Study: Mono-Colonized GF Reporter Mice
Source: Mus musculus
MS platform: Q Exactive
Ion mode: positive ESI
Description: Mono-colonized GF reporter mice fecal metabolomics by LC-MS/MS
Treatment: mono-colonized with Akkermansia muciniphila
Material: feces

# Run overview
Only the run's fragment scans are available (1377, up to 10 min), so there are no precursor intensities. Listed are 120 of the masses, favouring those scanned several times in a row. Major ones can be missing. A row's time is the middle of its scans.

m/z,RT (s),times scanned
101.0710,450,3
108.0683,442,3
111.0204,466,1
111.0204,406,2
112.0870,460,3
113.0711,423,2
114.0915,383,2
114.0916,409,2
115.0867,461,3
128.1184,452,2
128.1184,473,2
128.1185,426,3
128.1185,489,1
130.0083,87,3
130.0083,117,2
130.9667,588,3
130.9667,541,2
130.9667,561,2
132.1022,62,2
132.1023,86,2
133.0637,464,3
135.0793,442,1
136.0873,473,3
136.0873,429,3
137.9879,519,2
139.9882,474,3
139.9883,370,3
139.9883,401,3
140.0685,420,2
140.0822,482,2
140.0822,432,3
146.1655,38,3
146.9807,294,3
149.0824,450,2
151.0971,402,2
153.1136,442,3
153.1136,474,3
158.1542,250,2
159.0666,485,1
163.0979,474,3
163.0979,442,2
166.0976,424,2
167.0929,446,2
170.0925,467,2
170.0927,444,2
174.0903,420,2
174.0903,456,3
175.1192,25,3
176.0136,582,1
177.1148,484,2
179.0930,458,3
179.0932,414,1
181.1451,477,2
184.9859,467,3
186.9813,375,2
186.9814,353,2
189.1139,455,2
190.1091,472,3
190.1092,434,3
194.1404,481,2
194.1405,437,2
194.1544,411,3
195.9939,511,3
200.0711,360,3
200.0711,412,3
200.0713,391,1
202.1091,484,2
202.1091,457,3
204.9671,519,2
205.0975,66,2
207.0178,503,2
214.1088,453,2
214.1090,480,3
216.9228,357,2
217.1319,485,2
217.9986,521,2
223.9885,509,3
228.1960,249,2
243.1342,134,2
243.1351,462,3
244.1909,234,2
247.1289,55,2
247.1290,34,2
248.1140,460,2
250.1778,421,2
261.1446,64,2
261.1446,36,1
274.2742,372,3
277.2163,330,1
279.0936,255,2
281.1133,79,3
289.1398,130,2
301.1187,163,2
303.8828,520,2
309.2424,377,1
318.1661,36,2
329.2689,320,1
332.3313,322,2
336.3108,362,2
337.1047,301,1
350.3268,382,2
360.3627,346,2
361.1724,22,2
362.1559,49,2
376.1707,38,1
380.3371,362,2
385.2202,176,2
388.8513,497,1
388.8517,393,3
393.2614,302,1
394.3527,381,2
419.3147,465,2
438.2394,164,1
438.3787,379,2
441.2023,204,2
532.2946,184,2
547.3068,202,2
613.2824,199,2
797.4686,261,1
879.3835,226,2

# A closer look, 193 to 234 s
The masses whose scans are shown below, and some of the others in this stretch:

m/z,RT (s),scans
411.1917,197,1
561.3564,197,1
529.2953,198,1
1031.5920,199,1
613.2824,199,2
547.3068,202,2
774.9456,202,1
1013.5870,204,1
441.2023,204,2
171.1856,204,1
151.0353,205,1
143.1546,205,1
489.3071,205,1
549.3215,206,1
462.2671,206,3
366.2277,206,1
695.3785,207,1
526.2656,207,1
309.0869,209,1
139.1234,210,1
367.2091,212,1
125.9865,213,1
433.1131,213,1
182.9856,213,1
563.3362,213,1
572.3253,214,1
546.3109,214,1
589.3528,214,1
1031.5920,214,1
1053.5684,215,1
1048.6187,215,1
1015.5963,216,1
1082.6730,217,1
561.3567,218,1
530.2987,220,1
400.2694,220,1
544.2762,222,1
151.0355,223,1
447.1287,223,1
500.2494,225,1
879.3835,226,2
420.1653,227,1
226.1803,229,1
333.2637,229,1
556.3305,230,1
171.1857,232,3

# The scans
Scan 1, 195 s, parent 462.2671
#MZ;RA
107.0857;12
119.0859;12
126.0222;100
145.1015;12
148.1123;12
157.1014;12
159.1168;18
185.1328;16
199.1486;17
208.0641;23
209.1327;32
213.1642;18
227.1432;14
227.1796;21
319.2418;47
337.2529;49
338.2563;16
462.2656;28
Ion formula probably C26H40NO4S+. May be an in-source fragment. (p = 0.64).
Peak formulas, by exact mass:
  m/z 462.2656 C26H40NO4S+ precursor
  m/z 337.2529 C24H33O+
  m/z 319.2418 C24H31+
  m/z 227.1796 C17H23+
  m/z 227.1432 C16H19O+
  m/z 213.1642 C16H21+
  m/z 209.1327 C16H17+
  m/z 208.0641 C7H14NO4S+
  m/z 199.1486 C15H19+
  m/z 185.1328 C14H17+
  m/z 159.1168 C12H15+
  m/z 157.1014 C12H13+
  m/z 148.1123 C10H14N+
  m/z 145.1015 C11H13+
  m/z 126.0222 C2H8NO3S+
  m/z 119.0859 C9H11+
  m/z 107.0857 C8H11+

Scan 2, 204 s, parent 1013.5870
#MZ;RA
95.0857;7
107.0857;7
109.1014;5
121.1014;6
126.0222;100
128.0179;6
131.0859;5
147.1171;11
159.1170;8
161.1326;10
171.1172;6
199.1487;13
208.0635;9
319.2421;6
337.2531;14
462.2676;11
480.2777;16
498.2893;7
By mass alone: 171.1172 C13H15+, 161.1326 C12H17+, 159.1170 C12H15+, 147.1171 C11H15+, 131.0859 C10H11+, 121.1014 C9H13+, 107.0857 C8H11+, 95.0857 C7H11+.

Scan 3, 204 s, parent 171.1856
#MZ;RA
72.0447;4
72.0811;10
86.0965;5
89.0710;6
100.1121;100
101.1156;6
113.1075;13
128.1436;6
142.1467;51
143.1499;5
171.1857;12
C10H23N2+; most likely C10H22N2 as [M+H]+. No structure assigned. (p = 0.89).
Possible structures for C10H22N2 [M+H]+ (probability):
  N,N,N',N'-tetraethylethene-1,2-diamine, CCN(C=CN(CC)CC)CC: 0.17
  other: 0.83
Peak formulas, by exact mass:
  m/z 171.1857 C10H23N2+ precursor
  m/z 128.1436 C8H18N+ loss of C2H5N
  m/z 113.1075 C6H13N2+ loss of C4H10
  m/z 100.1121 C6H14N+ loss of C4H9N
  m/z 86.0965 C5H12N+ loss of C5H11N
  m/z 72.0811 C4H10N+ loss of C6H13N

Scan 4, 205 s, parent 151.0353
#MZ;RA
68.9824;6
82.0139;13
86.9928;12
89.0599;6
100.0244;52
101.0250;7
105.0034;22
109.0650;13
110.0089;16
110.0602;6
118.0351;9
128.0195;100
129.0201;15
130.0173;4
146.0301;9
Reads as magnesium adduct ion (MgC5H7N2O2+). (p = 0.79)

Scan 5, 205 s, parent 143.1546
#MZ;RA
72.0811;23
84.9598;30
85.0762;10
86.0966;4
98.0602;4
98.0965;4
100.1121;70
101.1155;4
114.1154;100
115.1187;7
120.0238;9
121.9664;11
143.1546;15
C8H19N2+; most likely C8H18N2 as [M+H]+. No structure assigned. (p = 0.74).
Peak formulas, by exact mass:
  m/z 143.1546 C8H19N2+ precursor
  m/z 100.1121 C6H14N+ loss of C2H5N
  m/z 98.0965 C6H12N+ loss of C2H7N
  m/z 86.0966 C5H12N+ loss of C3H7N
  m/z 85.0762 C4H9N2+ loss of C4H10
  m/z 72.0811 C4H10N+ loss of C4H9N

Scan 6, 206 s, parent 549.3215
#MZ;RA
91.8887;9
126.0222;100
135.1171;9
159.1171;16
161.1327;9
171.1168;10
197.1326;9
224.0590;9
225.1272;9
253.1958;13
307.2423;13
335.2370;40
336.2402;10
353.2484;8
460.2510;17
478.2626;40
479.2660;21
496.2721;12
Ion formula probably C26H49N2O8S+. (p = 0.72).
Possible structures for C26H45NO8S [M+NH4]+ (probability):
  CC(CC(O)C(=O)NCCS(=O)(=O)O)C1CCC2C3C(O)CC4CC(O)CCC4(C)C3CC(O)C12C: 0.11
  CC(CC(O)C(=O)NCCS(=O)(=O)O)C1CC(O)C2C3C(O)CC4CC(O)CCC4(C)C3CCC12C: 0.03
  other: 0.86
Peak formulas, by exact mass:
  m/z 496.2721 C26H42NO6S+ loss of 2 H2O + NH3
  m/z 479.2660 C23H43O8S+ loss of C3H6N2
  m/z 478.2626 C26H40NO5S+
  m/z 460.2510 C26H38NO4S+
  m/z 253.1958 C19H25+
  m/z 224.0590 C7H14NO5S+
  m/z 197.1326 C15H17+
  m/z 171.1168 C13H15+
  m/z 161.1327 C12H17+
  m/z 159.1171 C12H15+
  m/z 135.1171 C10H15+
  m/z 126.0222 C2H8NO3S+

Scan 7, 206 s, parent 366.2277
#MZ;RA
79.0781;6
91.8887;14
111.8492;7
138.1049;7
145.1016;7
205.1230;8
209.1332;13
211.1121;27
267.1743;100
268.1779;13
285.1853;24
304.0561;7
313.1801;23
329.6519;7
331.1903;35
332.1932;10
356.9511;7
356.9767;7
C20H32NO5+; most likely C20H28O5 as [M+NH4]+. No structure assigned. A better scan would help confirm this. (p = 0.88).
Peak formulas, by exact mass:
  m/z 331.1903 C20H27O4+ loss of H2O + NH3
  m/z 313.1801 C20H25O3+ loss of 2 H2O + NH3
  m/z 285.1853 C19H25O2+
  m/z 267.1743 C19H23O+
  m/z 205.1230 C13H17O2+
  m/z 145.1016 C11H13+

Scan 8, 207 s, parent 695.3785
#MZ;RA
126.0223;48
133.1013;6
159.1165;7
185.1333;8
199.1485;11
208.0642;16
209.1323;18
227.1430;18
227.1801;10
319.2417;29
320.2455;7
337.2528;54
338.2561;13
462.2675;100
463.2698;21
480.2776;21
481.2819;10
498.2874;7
Composition C32H59N2O12S+; not identified further. (p = 0.93).
Peak formulas, by exact mass:
  m/z 227.1801 C17H23+
  m/z 227.1430 C16H19O+
  m/z 208.0642 C7H14NO4S+
  m/z 199.1485 C15H19+
  m/z 185.1333 C14H17+
  m/z 159.1165 C12H15+
  m/z 133.1013 C10H13+
  m/z 126.0223 C2H8NO3S+

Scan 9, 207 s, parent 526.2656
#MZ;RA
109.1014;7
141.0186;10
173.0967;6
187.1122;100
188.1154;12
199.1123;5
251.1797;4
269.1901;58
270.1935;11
By mass alone: 141.0186 C6H5O4+, 109.1014 C8H13+.

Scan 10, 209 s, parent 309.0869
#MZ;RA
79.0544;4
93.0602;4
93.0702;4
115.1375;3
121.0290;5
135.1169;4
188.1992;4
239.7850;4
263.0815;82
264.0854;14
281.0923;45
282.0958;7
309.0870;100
[M+H]+ of C17H12N2O4, probably Flazin, O=C(O)c1cc2c([nH]c3ccccc32)c(-c2ccc(CO)o2)n1. (p = 0.74).
Possible structures for C17H12N2O4 [M+H]+ (probability):
  Flazin, O=C(O)c1cc2c([nH]c3ccccc32)c(-c2ccc(CO)o2)n1: 0.74
  other: 0.26
Peak formulas, by exact mass:
  m/z 309.0870 C17H13N2O4+ precursor
  m/z 281.0923 C16H13N2O3+ loss of CO
  m/z 263.0815 C16H11N2O2+ loss of CH2O2
  m/z 121.0290 C7H5O2+
  m/z 79.0544 C6H7+

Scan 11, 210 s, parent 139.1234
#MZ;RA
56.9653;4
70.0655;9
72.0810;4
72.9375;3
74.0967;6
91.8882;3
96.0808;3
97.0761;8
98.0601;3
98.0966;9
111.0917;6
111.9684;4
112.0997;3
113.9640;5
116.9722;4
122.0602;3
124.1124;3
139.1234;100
Ion formula probably C8H15N2+.

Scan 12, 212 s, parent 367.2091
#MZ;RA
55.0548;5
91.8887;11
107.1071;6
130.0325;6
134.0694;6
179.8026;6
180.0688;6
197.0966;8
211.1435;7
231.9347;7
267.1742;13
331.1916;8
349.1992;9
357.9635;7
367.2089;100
Composition C18H32NaO6+; not identified further. A better scan would help confirm this.

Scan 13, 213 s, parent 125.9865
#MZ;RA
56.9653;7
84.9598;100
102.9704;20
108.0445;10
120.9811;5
Reads as calcium adduct ion (CaC3H4NO2+). (p = 0.65)

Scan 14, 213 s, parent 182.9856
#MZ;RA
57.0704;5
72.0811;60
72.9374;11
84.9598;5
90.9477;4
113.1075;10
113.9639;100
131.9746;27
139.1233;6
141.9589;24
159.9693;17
Reads as iron adduct ion (FeC5H7N2O2+). (p = 0.82)

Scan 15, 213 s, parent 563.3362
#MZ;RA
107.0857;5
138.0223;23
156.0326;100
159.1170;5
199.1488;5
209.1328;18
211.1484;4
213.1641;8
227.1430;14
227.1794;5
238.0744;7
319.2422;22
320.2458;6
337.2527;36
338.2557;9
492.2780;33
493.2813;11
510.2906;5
[M+NH4]+ of C27H47NO8S, probably CC(CCC(=O)NC(CO)CS(=O)(=O)O)C1CCC2C3C(O)CC4CC(O)CCC4(C)C3CC(O)C12C. (p = 0.70).
Possible structures for C27H47NO8S [M+NH4]+ (probability):
  CC(CCC(=O)NC(CO)CS(=O)(=O)O)C1CCC2C3C(O)CC4CC(O)CCC4(C)C3CC(O)C12C: 0.70
  other: 0.30
Peak formulas, by exact mass:
  m/z 510.2906 C27H44NO6S+ loss of 2 H2O + NH3
  m/z 492.2780 C27H42NO5S+
  m/z 238.0744 C8H16NO5S+ (*C(C)CCC(=O)NC(CO)CS(=O)(=O)O)
  m/z 227.1794 C17H23+
  m/z 227.1430 C16H19O+
  m/z 213.1641 C16H21+
  m/z 211.1484 C16H19+
  m/z 199.1488 C15H19+
  m/z 159.1170 C12H15+
  m/z 156.0326 C3H10NO4S+
  m/z 138.0223 C3H8NO3S+
  m/z 107.0857 C8H11+

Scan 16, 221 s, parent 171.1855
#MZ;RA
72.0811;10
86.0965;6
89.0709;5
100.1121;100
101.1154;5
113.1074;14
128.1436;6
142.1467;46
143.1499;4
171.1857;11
C10H23N2+; most likely C10H22N2 as [M+H]+. No structure assigned. (p = 0.89).
Possible structures for C10H22N2 [M+H]+ (probability):
  N,N,N',N'-tetraethylethene-1,2-diamine, CCN(C=CN(CC)CC)CC: 0.17
  other: 0.83
Peak formulas, by exact mass:
  m/z 171.1857 C10H23N2+ precursor
  m/z 128.1436 C8H18N+ loss of C2H5N
  m/z 113.1074 C6H13N2+ loss of C4H10
  m/z 100.1121 C6H14N+ loss of C4H9N
  m/z 86.0965 C5H12N+ loss of C5H11N
  m/z 72.0811 C4H10N+ loss of C6H13N

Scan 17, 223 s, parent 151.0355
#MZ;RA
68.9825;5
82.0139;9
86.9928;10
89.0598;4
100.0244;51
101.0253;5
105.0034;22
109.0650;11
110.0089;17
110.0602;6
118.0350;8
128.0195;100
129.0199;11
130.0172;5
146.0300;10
Reads as magnesium adduct ion (MgC5H7N2O2+). (p = 0.79)

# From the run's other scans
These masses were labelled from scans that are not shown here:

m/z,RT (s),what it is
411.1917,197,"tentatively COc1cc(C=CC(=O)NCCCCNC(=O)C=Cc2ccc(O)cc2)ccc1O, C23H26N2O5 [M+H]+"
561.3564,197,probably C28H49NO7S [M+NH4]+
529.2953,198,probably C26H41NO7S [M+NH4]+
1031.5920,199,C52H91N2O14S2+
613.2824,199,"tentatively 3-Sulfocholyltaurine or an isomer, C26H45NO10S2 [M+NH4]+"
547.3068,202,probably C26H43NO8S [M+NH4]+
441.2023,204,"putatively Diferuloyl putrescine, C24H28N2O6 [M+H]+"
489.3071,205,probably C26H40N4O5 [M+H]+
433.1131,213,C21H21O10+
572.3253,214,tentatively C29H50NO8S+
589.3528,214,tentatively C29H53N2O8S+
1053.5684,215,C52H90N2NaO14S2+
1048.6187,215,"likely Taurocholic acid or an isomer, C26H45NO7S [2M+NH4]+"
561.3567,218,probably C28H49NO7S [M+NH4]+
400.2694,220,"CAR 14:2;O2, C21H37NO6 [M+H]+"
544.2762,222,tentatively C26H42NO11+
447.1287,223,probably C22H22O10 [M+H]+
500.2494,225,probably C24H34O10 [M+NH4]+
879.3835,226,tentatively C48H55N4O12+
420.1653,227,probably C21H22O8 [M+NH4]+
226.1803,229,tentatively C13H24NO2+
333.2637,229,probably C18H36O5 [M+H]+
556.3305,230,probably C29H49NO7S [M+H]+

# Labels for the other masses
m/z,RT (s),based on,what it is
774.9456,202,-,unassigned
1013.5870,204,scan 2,unassigned
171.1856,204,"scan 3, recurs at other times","probably C10H22N2 [M+H]+ (perhaps background, or a peak's tail)"
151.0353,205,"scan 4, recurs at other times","probably a magnesium adduct ion (perhaps background, or a peak's tail)"
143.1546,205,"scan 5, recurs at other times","probably C8H18N2 [M+H]+ (perhaps background, or a peak's tail)"
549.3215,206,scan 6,tentatively C26H49N2O8S+
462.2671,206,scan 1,tentatively C26H40NO4S+
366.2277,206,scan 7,probably C20H28O5 [M+NH4]+
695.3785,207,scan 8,C32H59N2O12S+
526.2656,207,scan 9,unassigned
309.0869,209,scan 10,"likely Flazin, C17H12N2O4 [M+H]+"
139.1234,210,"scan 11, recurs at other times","tentatively C8H15N2+ (perhaps background, or a peak's tail)"
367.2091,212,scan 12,probably C18H32NaO6+
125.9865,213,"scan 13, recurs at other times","probably a calcium adduct ion (perhaps background, or a peak's tail)"
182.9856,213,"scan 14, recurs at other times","probably an iron adduct ion (perhaps background, or a peak's tail)"
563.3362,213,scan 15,"likely CC(CCC(=O)NC(CO)CS(=O)(=O)O)C1CCC2C3C(O)CC4CC(O)CCC4(C)C3CC(O)C12C, C27H47NO8S [M+NH4]+"
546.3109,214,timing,probably [M+H]+ of the molecule that gives 563.3362 (C27H47NO8S)
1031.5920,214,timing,probably [2M+H]+ of the molecule that gives 1048.6187 (likely Taurocholic acid or an isomer)
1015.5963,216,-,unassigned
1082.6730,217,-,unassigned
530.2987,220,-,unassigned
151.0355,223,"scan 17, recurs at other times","probably a magnesium adduct ion (perhaps background, or a peak's tail)"
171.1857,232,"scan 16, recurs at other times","probably C10H22N2 [M+H]+ (perhaps background, or a peak's tail)"

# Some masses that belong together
- At 213 s, 2 masses probably come from one molecule, likely CC(CCC(=O)NC(CO)CS(=O)(=O)O)C1CCC2C3C(O)CC4CC(O)CCC4(C)C3CC(O)C12C (C27H47NO8S): 563.3362 [M+NH4]+ and 546.3109 [M+H]+.
- At 215 s, 2 masses probably come from one molecule, likely Taurocholic acid or an isomer (C26H45NO7S): 1048.6187 [2M+NH4]+ and 1031.5920 [2M+H]+.